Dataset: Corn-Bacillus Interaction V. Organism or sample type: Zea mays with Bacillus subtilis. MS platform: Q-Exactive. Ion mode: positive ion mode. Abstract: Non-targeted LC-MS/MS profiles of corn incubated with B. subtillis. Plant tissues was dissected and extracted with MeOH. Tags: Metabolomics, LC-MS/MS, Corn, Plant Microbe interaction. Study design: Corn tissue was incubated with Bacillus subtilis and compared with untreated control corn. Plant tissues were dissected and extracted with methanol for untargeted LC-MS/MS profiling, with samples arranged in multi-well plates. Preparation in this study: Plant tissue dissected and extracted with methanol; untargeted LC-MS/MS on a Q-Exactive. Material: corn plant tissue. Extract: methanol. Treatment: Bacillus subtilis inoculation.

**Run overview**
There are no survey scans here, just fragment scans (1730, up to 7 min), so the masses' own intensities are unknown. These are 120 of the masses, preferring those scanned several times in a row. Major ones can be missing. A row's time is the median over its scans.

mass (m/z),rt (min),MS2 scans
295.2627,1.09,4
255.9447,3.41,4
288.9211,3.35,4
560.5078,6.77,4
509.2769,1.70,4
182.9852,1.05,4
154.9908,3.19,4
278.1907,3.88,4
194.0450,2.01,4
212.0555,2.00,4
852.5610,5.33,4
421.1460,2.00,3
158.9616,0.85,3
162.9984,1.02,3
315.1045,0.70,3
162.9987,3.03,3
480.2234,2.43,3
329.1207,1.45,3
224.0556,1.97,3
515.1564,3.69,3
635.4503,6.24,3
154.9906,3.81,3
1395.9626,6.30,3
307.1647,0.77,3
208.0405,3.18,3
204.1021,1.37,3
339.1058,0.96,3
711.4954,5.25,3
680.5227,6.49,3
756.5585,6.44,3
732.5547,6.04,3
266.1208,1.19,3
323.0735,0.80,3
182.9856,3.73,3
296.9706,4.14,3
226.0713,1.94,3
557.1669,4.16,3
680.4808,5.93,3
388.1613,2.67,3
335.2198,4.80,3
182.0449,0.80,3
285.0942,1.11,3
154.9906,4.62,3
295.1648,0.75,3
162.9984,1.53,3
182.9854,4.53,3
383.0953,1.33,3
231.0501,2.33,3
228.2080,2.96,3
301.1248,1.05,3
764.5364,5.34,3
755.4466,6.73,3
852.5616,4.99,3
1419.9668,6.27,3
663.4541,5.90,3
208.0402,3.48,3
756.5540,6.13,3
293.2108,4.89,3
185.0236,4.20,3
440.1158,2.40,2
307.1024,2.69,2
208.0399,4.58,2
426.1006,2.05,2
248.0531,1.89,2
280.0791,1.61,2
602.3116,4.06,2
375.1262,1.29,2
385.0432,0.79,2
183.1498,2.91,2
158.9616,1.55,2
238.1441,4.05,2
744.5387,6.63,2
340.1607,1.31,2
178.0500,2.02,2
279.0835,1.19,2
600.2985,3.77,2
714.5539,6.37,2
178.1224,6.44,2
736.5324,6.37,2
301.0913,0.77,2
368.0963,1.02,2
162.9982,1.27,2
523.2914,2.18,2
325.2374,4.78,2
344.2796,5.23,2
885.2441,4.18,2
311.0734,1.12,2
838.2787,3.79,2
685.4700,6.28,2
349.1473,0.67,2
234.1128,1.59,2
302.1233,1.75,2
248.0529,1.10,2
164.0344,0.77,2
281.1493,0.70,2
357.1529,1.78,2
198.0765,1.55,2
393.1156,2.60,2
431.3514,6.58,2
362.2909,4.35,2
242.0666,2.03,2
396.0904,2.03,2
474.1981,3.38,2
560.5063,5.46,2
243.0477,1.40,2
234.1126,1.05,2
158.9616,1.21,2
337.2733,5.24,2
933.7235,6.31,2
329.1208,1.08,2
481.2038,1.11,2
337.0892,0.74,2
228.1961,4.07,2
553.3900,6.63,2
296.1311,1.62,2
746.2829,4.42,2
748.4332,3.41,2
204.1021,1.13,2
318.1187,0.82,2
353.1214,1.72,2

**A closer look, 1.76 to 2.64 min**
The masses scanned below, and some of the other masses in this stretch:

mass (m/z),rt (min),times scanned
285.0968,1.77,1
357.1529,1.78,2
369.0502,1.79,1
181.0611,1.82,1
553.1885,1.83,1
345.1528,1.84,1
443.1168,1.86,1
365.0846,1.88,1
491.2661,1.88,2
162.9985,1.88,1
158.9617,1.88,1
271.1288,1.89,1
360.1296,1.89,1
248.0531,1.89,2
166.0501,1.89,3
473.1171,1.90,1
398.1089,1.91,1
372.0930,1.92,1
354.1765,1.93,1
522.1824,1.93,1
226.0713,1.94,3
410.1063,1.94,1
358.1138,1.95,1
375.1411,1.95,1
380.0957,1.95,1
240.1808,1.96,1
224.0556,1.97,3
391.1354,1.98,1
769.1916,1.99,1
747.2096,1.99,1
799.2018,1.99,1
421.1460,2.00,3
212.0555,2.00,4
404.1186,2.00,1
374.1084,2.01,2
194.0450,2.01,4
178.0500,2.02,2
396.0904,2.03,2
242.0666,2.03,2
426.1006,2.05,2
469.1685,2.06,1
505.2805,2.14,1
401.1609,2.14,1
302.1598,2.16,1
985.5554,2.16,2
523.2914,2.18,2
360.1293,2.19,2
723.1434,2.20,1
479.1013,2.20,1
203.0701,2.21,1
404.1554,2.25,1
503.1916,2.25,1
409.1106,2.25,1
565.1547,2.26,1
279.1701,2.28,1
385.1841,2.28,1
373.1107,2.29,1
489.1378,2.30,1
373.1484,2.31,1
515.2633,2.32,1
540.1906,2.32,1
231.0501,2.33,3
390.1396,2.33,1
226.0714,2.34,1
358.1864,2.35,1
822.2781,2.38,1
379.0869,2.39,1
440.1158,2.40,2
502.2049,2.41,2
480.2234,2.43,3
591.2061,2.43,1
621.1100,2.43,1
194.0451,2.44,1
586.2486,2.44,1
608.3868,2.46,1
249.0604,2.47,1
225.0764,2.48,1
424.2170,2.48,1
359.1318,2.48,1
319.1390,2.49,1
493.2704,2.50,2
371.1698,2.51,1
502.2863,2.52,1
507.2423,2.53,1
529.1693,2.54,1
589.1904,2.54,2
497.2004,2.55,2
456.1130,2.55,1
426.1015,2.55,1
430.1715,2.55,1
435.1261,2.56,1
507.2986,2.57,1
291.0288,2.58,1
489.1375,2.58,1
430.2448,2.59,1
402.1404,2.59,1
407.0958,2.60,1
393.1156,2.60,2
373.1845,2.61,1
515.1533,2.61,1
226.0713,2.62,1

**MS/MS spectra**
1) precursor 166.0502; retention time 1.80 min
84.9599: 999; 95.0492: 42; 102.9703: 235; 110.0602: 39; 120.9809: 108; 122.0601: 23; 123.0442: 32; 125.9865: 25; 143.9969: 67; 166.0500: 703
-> Composition C8H8NO3+; not identified further. May be an in-source fragment. Some main peaks are unassigned, so the spectrum may be mixed.

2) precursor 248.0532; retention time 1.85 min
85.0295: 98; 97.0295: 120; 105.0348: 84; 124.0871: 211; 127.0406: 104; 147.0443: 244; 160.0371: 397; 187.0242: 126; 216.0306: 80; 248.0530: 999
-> Likely formula C10H11NO5 ([M+Na]+, ion C10H11NNaO5+). This ion alone may not settle the call. Estimated probability 0.89.

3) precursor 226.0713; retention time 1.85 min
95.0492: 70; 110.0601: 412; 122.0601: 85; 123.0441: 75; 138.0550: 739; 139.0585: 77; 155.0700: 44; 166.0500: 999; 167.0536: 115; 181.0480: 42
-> Comes out with scan 2, and together they fit one molecule, C10H11NO5, as [M+Na]+ there and [M+H]+ here. Assigned ions: 166.0500 C8H8NO3+, 155.0700 C8H11O3+, 138.0550 C7H8NO2+, 122.0601 C7H8NO+, 110.0601 C6H8NO+. C10H11NO5, [M+H]+: HDMBOA or an isomer (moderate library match). COc1ccc2c(c1)OC(O)C(=O)N2OC

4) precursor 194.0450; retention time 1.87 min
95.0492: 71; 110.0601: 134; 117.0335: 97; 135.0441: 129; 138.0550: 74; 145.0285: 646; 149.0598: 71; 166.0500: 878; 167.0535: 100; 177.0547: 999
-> Assigned ions: 166.0500 C8H8NO3+, 138.0550 C7H8NO2+, 135.0441 C8H7O2+, 117.0335 C8H5O+, 110.0601 C6H8NO+, 95.0492 C6H7O+. Composition C9H8NO4+; not identified further. May be an in-source fragment.

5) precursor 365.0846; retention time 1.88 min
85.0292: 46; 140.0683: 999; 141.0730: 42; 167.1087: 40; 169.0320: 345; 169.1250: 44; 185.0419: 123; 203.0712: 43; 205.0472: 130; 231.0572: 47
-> Ion formula probably C15H18NaO9+. This ion alone may not settle the call. Some main peaks are unassigned, so the spectrum may be mixed.

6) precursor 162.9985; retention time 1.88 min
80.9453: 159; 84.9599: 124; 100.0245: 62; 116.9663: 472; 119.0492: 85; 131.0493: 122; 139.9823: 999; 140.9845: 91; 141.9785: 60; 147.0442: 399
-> Likely inorganic or metal-containing ion. Estimated probability 0.80.

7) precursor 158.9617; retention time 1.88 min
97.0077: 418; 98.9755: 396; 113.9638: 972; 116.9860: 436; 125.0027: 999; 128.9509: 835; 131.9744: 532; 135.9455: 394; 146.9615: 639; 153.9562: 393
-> Likely salt cluster ion. Estimated probability 0.80.

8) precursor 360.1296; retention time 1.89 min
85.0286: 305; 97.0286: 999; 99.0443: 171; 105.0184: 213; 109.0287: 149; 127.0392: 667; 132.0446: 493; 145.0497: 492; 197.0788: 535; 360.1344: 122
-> Ion formula probably C15H22NO9+. Estimated probability 0.88.

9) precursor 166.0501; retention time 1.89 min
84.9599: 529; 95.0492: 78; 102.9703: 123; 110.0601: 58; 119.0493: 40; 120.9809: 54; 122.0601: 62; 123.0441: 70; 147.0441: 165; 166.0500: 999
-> Composition C8H8NO3+; not identified further. May be an in-source fragment.

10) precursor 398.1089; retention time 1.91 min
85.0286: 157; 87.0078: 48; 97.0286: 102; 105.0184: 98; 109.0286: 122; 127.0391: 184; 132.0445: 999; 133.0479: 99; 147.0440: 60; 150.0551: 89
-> Peaks explained: 132.0445 C8H6NO+, 127.0391 C6H7O3+. Composition C17H20NO10+; not identified further. Estimated probability 0.99. Class: Organooxygen compounds.

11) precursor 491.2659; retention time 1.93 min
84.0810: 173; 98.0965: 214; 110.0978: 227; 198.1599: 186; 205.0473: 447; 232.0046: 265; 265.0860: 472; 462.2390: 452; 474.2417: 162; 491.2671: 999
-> Assigned product ions: 462.2390 C27H32N3O4+, 265.0860 C17H13O3+, 98.0965 C6H12N+. Likely formula C28H34N4O4 ([M+H]+, ion C28H35N4O4+). Estimated probability 0.89.

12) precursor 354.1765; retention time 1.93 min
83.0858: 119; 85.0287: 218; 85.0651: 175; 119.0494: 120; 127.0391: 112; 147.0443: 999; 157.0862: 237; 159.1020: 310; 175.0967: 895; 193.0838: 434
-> Fragments: 175.0967 C8H15O4+, 147.0443 C9H7O2+. Likely formula C14H24O9 ([M+NH4]+, ion C14H28NO9+). Estimated probability 0.96.

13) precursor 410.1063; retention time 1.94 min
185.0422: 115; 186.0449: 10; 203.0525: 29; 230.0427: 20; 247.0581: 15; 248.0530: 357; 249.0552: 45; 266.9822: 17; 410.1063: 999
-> Assigned product ions: 248.0530 C10H11NNaO5+, 185.0422 C6H10NaO5+. Composition C16H21NNaO10+; not identified further. May be an in-source fragment. Estimated probability 0.98.

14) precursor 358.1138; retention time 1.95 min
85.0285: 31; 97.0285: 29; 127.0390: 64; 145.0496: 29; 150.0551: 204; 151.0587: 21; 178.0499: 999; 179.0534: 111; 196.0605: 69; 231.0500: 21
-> Likely HMBOA + O-Hex, COc1ccc2c(c1)OC(OC1OC(CO)C(O)C(O)C1O)C(=O)N2 or a close isomer (C15H19NO9, [M+H]+). Estimated probability 0.75.

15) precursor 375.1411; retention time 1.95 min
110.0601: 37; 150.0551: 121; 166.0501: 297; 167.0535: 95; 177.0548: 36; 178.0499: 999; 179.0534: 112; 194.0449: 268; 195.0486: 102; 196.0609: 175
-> Elutes with scan 14, and the two masses fit one molecule, C15H19NO9, as [M+H]+ there and [M+NH4]+ here. The ion is then C15H23N2O9+.
Structure candidates for C15H19NO9 [M+NH4]+, most likely first: HMBOA + O-Hex, COc1ccc2c(c1)OC(OC1OC(CO)C(O)C(O)C1O)C(=O)N2 0.40; COc1ccc2c(c1)OC(C1OC(CO)C(O)C(O)C1O)C(=O)N2O 0.03; none of these 0.57

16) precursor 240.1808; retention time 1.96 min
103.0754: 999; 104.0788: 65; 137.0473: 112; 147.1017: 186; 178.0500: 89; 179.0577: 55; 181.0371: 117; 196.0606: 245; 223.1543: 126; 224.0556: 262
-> Best structure, with high confidence: Tetraglyme, COCCOCCOCCOCCOC (C10H22O5, [M+NH4]+). Estimated probability 0.97.
Structure candidates for C10H22O5 [M+NH4]+, most likely first: Tetraglyme, COCCOCCOCCOCCOC 0.97; none of these 0.03

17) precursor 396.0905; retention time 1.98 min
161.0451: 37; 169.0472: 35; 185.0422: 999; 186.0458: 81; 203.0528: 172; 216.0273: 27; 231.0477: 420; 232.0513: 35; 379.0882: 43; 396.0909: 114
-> Peaks explained: 231.0477 C7H12NaO7+, 185.0422 C6H10NaO5+. Likely DIMBOA + O-Hex, COc1ccc2c(c1)OC(OC1OC(CO)C(O)C(O)C1O)C(=O)N2O or a close isomer (C15H19NO10, [M+Na]+). Estimated probability 0.86.

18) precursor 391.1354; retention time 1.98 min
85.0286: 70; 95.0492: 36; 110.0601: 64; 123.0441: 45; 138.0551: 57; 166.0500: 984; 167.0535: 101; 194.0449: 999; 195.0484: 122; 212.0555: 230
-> Comes out with scan 17, and together they fit one molecule, C15H19NO10, as [M+Na]+ there and [M+NH4]+ here. Assigned product ions: 194.0449 C9H8NO4+, 166.0500 C8H8NO3+. DIMBOA + O-Hex, COc1ccc2c(c1)OC(OC1OC(CO)C(O)C(O)C1O)C(=O)N2O or a close isomer (C15H19NO10, [M+NH4]+). Estimated probability 0.90.

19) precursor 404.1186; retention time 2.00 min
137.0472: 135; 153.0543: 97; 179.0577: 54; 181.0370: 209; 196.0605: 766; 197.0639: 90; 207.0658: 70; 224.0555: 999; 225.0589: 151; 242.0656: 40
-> [M+H]+ of C16H21NO11; a weak lead is COc1ccc2c(c1OC)OC(OC1OC(CO)C(O)C(O)C1O)C(=O)N2O or something close to it. Estimated probability 0.58.

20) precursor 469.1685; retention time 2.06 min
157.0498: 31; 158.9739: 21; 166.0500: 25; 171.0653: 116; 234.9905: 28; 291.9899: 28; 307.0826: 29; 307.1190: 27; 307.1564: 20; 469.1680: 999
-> Likely formula C20H30O11 ([M+Na]+, ion C20H30NaO11+). Estimated probability 0.93. Class: Organooxygen compounds. This ion alone may not settle the call.

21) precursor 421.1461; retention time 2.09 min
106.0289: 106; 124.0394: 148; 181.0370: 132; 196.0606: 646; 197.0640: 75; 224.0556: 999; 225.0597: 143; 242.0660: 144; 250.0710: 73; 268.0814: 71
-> Elutes with scan 19, and the two masses fit one molecule, C16H21NO11, as [M+H]+ there and [M+NH4]+ here. Assigned product ions: 242.0660 C10H12NO6+, 224.0556 C10H10NO5+, 196.0606 C9H10NO4+, 124.0394 C6H6NO2+. Likely COc1ccc2c(c1OC)OC(OC1OC(CO)C(O)C(O)C1O)C(=O)N2O or a close isomer (C16H21NO11, [M+NH4]+). Estimated probability 0.71.

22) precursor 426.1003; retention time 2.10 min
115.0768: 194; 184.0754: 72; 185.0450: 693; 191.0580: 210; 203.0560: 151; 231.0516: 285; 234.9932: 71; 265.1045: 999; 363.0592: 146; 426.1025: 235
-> Elutes with scan 21, and the two masses fit one molecule, C16H21NO11, as [M+NH4]+ there and [M+Na]+ here. So this ion is probably C16H21NNaO11+.
Structure candidates for C16H21NO11 [M+Na]+, most likely first: COc1ccc2c(c1OC)OC(OC1OC(CO)C(O)C(O)C1O)C(=O)N2O 0.38; COc1ccc2c(c1)OC(O)(C1(O)C(O)OC(CO)C(O)C1O)C(=O)N2OC 0.04; COc1cc2c(cc1OC)N(O)C(=O)C(OC1OC(CO)C(O)C(O)C1O)O2 (in silico) 0.03; COc1c(CO)ccc2c1OC(OC1OC(CO)C(O)C(O)C1O)C(=O)N2O 0.03; none of these 0.52

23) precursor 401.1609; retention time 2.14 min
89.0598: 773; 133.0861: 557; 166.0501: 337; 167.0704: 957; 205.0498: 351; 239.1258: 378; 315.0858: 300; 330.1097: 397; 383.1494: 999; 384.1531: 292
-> Composition C22H25O7+; not identified further. Estimated probability 1.00.
Structure candidates, most likely first: syringaresinol, COc1cc(C2OCC3C(c4cc(OC)c(O)c(OC)c4)OCC23)cc(OC)c1O as [M+H-H2O]+ 0.28; COc1cc(-c2oc(-c3cc(OC)c(O)c(OC)c3)c(C)c2C)cc(OC)c1O as [M+H]+ 0.04; none of these 0.68

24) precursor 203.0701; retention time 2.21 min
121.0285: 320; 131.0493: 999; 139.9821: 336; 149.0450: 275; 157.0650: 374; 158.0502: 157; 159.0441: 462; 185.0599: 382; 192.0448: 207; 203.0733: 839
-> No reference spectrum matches. Tentative formulas, best first: C12H11O3+, score 0.96. Losses from the precursor: H2O to 185.0599, CH2O2 to 157.0650.

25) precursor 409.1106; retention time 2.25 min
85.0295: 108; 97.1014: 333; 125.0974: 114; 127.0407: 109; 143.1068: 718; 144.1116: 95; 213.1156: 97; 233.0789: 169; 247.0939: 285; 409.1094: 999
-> Likely formula C17H22O10 ([M+Na]+, ion C17H22NaO10+). This ion alone may not settle the call. Estimated probability 0.93.

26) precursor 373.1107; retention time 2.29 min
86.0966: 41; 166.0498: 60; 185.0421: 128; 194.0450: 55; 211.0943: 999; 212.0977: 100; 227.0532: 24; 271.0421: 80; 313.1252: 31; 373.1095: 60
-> Likely formula C14H22O10 ([M+Na]+, ion C14H22NaO10+). This ion alone may not settle the call. Estimated probability 0.90.

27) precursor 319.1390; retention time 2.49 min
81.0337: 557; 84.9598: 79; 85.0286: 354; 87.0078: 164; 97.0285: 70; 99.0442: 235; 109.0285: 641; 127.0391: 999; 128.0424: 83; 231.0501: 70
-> Composition C14H23O8+; not identified further. Estimated probability 1.00.

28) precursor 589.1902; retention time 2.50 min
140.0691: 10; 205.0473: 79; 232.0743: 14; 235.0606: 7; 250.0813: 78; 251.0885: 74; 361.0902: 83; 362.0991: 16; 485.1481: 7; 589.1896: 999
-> Likely formula C27H34O13 ([M+Na]+, ion C27H34NaO13+). Estimated probability 0.99.
Structure candidates for C27H34O13 [M+Na]+, most likely first: COc1cc(C=CC(=O)OCC2OC(Oc3c(OC)cc(CC(O)CO)cc3OC)C(O)C(O)C2O)ccc1O (in silico) 0.14; none of these 0.86

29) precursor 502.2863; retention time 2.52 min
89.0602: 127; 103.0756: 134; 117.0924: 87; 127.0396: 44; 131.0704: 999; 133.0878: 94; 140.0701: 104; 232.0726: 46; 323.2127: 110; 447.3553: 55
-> Likely formula C21H40O12 ([M+NH4]+, ion C21H44NO12+). Estimated probability 0.86.

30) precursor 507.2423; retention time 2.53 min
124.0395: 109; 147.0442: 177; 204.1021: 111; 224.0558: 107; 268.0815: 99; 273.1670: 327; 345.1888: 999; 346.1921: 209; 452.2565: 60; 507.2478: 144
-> Appears at about the same time as scan 29, and the two masses fit one molecule, C21H40O12, as [M+NH4]+ there and [M+Na]+ here. The ion is then C21H40NaO12+.

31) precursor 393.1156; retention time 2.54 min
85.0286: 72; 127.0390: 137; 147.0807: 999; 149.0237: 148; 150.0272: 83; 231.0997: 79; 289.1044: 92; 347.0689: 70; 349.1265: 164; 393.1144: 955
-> Ion formula probably C17H22NaO9+. This scan alone may not settle the call. Estimated probability 0.77.

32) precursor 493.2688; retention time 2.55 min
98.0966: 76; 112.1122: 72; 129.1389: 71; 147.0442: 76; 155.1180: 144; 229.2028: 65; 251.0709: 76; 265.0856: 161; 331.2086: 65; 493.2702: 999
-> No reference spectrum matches. No confident formula. Fragments with one fitting formula: 155.1180 C8H15N2O+, 129.1389 C7H17N2+, 112.1122 C7H14N+, 98.0966 C6H12N+.

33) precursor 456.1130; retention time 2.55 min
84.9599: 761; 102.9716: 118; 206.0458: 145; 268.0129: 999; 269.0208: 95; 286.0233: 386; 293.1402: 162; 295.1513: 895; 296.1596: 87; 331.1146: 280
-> Ion formula probably C17H23NNaO12+. This ion alone may not settle the call. Some main peaks are unassigned, so the spectrum may be mixed.

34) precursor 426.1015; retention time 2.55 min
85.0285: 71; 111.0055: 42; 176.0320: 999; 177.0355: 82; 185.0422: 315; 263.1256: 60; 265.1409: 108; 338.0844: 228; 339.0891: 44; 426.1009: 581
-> Likely formula C16H21NO11 ([M+Na]+, ion C16H21NNaO11+). Estimated probability 0.82.

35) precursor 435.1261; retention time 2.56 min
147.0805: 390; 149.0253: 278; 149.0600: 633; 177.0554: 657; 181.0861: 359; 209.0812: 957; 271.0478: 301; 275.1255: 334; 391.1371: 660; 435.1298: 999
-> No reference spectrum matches. No confident formula. Losses from the precursor: CO2 to 391.1371.

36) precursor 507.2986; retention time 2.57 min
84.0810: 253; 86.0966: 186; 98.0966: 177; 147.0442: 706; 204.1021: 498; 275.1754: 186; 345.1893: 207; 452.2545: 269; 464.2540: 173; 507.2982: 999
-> Assigned product ions: 452.2545 C26H34N3O4+, 275.1754 C16H23N2O2+, 204.1021 C12H14NO2+, 147.0442 C9H7O2+, 86.0966 C5H12N+, 84.0810 C5H10N+. Likely formula C29H38N4O4 ([M+H]+, ion C29H39N4O4+). Estimated probability 0.88.

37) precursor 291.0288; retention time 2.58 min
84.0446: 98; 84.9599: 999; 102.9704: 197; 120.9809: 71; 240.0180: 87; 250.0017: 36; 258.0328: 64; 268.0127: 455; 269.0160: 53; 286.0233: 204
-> Likely calcium adduct ion: CaC11H11N2O5+. Estimated probability 0.65.

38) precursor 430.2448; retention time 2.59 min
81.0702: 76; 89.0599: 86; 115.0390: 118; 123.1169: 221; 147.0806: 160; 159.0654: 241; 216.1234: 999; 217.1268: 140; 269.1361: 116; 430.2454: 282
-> Assigned ions: 216.1234 C10H18NO4+, 159.0654 C7H11O4+, 123.1169 C9H15+. Likely COC(=O)CCC(=O)OCCN1C(C)(C)CC(OC(=O)CCC(=O)OC)CC1(C)C (C21H35NO8, [M+H]+). Estimated probability 0.76.
Structure candidates for C21H35NO8 [M+H]+, most likely first: COC(=O)CCC(=O)OCCN1C(C)(C)CC(OC(=O)CCC(=O)OC)CC1(C)C 0.76; none of these 0.24

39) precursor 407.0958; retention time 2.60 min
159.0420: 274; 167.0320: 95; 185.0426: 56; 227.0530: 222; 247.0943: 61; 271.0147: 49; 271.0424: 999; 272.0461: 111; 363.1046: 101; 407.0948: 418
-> Assigned product ions: 363.1046 C16H20NaO8+, 271.0424 C9H12NaO8+, 227.0530 C8H12NaO6+, 159.0420 C8H8NaO2+. Likely formula C17H20O10 ([M+Na]+, ion C17H20NaO10+). Estimated probability 0.97.

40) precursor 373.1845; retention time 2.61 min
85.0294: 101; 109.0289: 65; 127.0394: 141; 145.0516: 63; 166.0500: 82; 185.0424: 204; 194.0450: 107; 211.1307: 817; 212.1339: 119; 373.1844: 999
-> Fragment formulas: 211.1307 C10H20NaO3+, 185.0424 C6H10NaO5+, 127.0394 C6H7O3+. Ion formula probably C16H30NaO8+. Estimated probability 0.63.

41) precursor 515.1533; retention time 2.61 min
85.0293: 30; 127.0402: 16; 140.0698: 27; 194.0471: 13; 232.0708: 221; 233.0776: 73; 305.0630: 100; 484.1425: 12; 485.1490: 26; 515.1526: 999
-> Likely formula C24H28O11 ([M+Na]+, ion C24H28NaO11+). Estimated probability 0.88.
Structure candidates for C24H28O11 [M+Na]+, most likely first: COc1cc(C=CCO)cc(OC)c1OC1OC(COC(=O)c2ccc(O)cc2)C(O)C(O)C1O (in silico) 0.22; none of these 0.78

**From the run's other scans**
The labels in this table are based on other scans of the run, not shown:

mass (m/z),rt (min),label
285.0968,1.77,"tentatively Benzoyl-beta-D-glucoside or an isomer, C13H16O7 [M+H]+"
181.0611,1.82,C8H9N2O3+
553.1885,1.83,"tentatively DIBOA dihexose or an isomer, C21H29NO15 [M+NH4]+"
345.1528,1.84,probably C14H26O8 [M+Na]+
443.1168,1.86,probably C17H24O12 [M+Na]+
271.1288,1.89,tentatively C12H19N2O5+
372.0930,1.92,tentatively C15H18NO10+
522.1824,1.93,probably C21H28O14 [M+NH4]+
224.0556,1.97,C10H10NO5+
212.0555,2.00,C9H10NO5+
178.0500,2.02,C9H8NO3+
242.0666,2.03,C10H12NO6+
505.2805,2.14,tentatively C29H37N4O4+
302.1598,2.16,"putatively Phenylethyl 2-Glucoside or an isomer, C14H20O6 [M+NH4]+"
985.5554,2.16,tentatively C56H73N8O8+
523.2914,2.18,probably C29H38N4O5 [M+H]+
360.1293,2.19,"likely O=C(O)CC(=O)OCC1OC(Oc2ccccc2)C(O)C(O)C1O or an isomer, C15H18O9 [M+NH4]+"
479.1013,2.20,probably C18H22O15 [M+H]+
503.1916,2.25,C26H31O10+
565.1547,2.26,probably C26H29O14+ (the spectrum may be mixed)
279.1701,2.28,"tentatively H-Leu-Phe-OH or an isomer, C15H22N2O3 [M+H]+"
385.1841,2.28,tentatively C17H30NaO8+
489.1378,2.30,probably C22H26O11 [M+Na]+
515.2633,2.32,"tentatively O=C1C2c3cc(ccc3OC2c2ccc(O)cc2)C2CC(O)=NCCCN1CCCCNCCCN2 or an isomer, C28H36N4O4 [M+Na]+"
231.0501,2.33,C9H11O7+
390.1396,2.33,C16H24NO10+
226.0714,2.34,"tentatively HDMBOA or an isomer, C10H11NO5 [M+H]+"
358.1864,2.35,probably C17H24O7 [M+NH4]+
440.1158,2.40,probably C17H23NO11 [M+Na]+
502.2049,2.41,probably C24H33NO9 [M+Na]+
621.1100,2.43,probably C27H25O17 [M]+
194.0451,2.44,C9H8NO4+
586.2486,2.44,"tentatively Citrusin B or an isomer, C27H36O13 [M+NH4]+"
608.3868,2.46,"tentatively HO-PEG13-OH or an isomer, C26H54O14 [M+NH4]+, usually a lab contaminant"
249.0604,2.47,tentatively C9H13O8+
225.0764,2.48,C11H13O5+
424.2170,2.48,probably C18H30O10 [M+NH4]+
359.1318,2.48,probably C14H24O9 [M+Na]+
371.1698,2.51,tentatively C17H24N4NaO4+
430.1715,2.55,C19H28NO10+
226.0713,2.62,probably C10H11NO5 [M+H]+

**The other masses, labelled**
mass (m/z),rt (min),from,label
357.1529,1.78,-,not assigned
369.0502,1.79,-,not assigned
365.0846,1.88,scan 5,tentatively C15H18NaO9+ (the spectrum may be mixed)
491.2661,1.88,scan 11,probably C28H34N4O4 [M+H]+
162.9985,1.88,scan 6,probably an inorganic or metal-containing ion
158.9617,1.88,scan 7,probably a salt cluster ion
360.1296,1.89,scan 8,tentatively C15H22NO9+
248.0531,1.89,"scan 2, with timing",probably [M+Na]+ of the molecule that gives 226.0713 (tentatively HDMBOA or an isomer)
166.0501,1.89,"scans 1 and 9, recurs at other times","probably C8H8NO3+ (the spectrum may be mixed) (perhaps background, or a peak's tail)"
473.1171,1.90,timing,probably [2M+Na]+ of the molecule that gives 226.0713 (tentatively HDMBOA or an isomer)
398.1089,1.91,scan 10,C17H20NO10+
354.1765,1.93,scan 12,probably C14H24O9 [M+NH4]+
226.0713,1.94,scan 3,"tentatively HDMBOA or an isomer, C10H11NO5 [M+H]+"
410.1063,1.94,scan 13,C16H21NNaO10+
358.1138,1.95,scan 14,"likely HMBOA + O-Hex or an isomer, C15H19NO9 [M+H]+"
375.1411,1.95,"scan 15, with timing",probably [M+NH4]+ of the molecule that gives 358.1138 (likely HMBOA + O-Hex or an isomer)
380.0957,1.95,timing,probably [M+Na]+ of the molecule that gives 358.1138 (likely HMBOA + O-Hex or an isomer)
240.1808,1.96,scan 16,"Tetraglyme, C10H22O5 [M+NH4]+, usually a lab contaminant"
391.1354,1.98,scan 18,"DIMBOA + O-Hex or an isomer, C15H19NO10 [M+NH4]+"
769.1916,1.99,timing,probably [2M+Na]+ of the molecule that gives 391.1354 (DIMBOA + O-Hex or an isomer)
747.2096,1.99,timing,probably [2M+H]+ of the molecule that gives 391.1354 (DIMBOA + O-Hex or an isomer)
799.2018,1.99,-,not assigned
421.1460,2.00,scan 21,"likely COc1ccc2c(c1OC)OC(OC1OC(CO)C(O)C(O)C1O)C(=O)N2O or an isomer, C16H21NO11 [M+NH4]+"
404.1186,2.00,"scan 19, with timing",probably [M+H]+ of the molecule that gives 421.1460 (C16H21NO11)
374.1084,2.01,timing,probably [M+H]+ of the molecule that gives 391.1354 (DIMBOA + O-Hex or an isomer)
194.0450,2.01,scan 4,probably C9H8NO4+
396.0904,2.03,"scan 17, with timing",probably [M+Na]+ of the molecule that gives 391.1354 (DIMBOA + O-Hex or an isomer)
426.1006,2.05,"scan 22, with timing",probably [M+Na]+ of the molecule that gives 421.1460 (C16H21NO11)
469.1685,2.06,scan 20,probably C20H30O11 [M+Na]+
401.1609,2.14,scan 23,C22H25O7+
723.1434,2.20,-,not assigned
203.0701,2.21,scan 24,not assigned
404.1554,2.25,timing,probably [M+NH4]+ of the molecule that gives 409.1106 (C17H22O10)
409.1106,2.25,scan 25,probably C17H22O10 [M+Na]+
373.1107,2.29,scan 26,probably C14H22O10 [M+Na]+
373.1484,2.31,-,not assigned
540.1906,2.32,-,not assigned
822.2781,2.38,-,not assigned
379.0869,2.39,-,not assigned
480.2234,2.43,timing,probably [M+H]+ of the molecule that gives 502.2049 (C24H33NO9)
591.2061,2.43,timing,probably [M+Na]+ of the molecule that gives 586.2486 (tentatively Citrusin B or an isomer)
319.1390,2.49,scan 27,C14H23O8+
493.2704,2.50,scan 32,not assigned
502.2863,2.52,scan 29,probably C21H40O12 [M+NH4]+
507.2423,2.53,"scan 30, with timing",probably [M+Na]+ of the molecule that gives 502.2863 (C21H40O12)
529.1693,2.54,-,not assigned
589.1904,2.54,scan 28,probably C27H34O13 [M+Na]+
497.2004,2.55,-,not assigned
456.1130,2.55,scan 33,tentatively C17H23NNaO12+ (the spectrum may be mixed)
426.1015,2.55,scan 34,probably C16H21NO11 [M+Na]+
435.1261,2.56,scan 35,not assigned
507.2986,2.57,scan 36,probably C29H38N4O4 [M+H]+
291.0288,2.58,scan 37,probably a calcium adduct ion
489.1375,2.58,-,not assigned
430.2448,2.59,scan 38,"likely COC(=O)CCC(=O)OCCN1C(C)(C)CC(OC(=O)CCC(=O)OC)CC1(C)C, C21H35NO8 [M+H]+, usually a lab contaminant"
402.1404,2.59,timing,probably [M+NH4]+ of the molecule that gives 407.0958 (C17H20O10)
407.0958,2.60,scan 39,probably C17H20O10 [M+Na]+
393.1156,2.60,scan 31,tentatively C17H22NaO9+
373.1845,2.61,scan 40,tentatively C16H30NaO8+
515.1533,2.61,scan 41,probably C24H28O11 [M+Na]+

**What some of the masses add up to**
- At 1.94 min, 3 masses probably come from one molecule, tentatively HDMBOA or an isomer (C10H11NO5): 226.0713 [M+H]+, 248.0531 [M+Na]+ and 473.1171 [2M+Na]+.
- At 1.95 min, 3 masses probably come from one molecule, likely HMBOA + O-Hex or an isomer (C15H19NO9): 358.1138 [M+H]+, 380.0957 [M+Na]+ and 375.1411 [M+NH4]+.
- At 1.98 min, 5 masses probably come from one molecule, DIMBOA + O-Hex or an isomer (C15H19NO10): 391.1354 [M+NH4]+, 374.1084 [M+H]+, 396.0904 [M+Na]+, 747.2096 [2M+H]+ and 769.1916 [2M+Na]+.
- At 2.00 min, 3 masses probably come from one molecule, likely COc1ccc2c(c1OC)OC(OC1OC(CO)C(O)C(O)C1O)C(=O)N2O or an isomer (C16H21NO11): 421.1460 [M+NH4]+, 404.1186 [M+H]+ and 426.1006 [M+Na]+.
- At 2.25 min, 2 masses probably come from one molecule, C17H22O10: 409.1106 [M+Na]+ and 404.1554 [M+NH4]+.
- At 2.41 min, 2 masses probably come from one molecule, C24H33NO9: 502.2049 [M+Na]+ and 480.2234 [M+H]+.
- At 2.44 min, 2 masses probably come from one molecule, tentatively Citrusin B or an isomer (C27H36O13): 586.2486 [M+NH4]+ and 591.2061 [M+Na]+.
- At 2.52 min, 2 masses probably come from one molecule, C21H40O12: 502.2863 [M+NH4]+ and 507.2423 [M+Na]+.
- At 2.60 min, 2 masses probably come from one molecule, C17H20O10: 407.0958 [M+Na]+ and 402.1404 [M+NH4]+.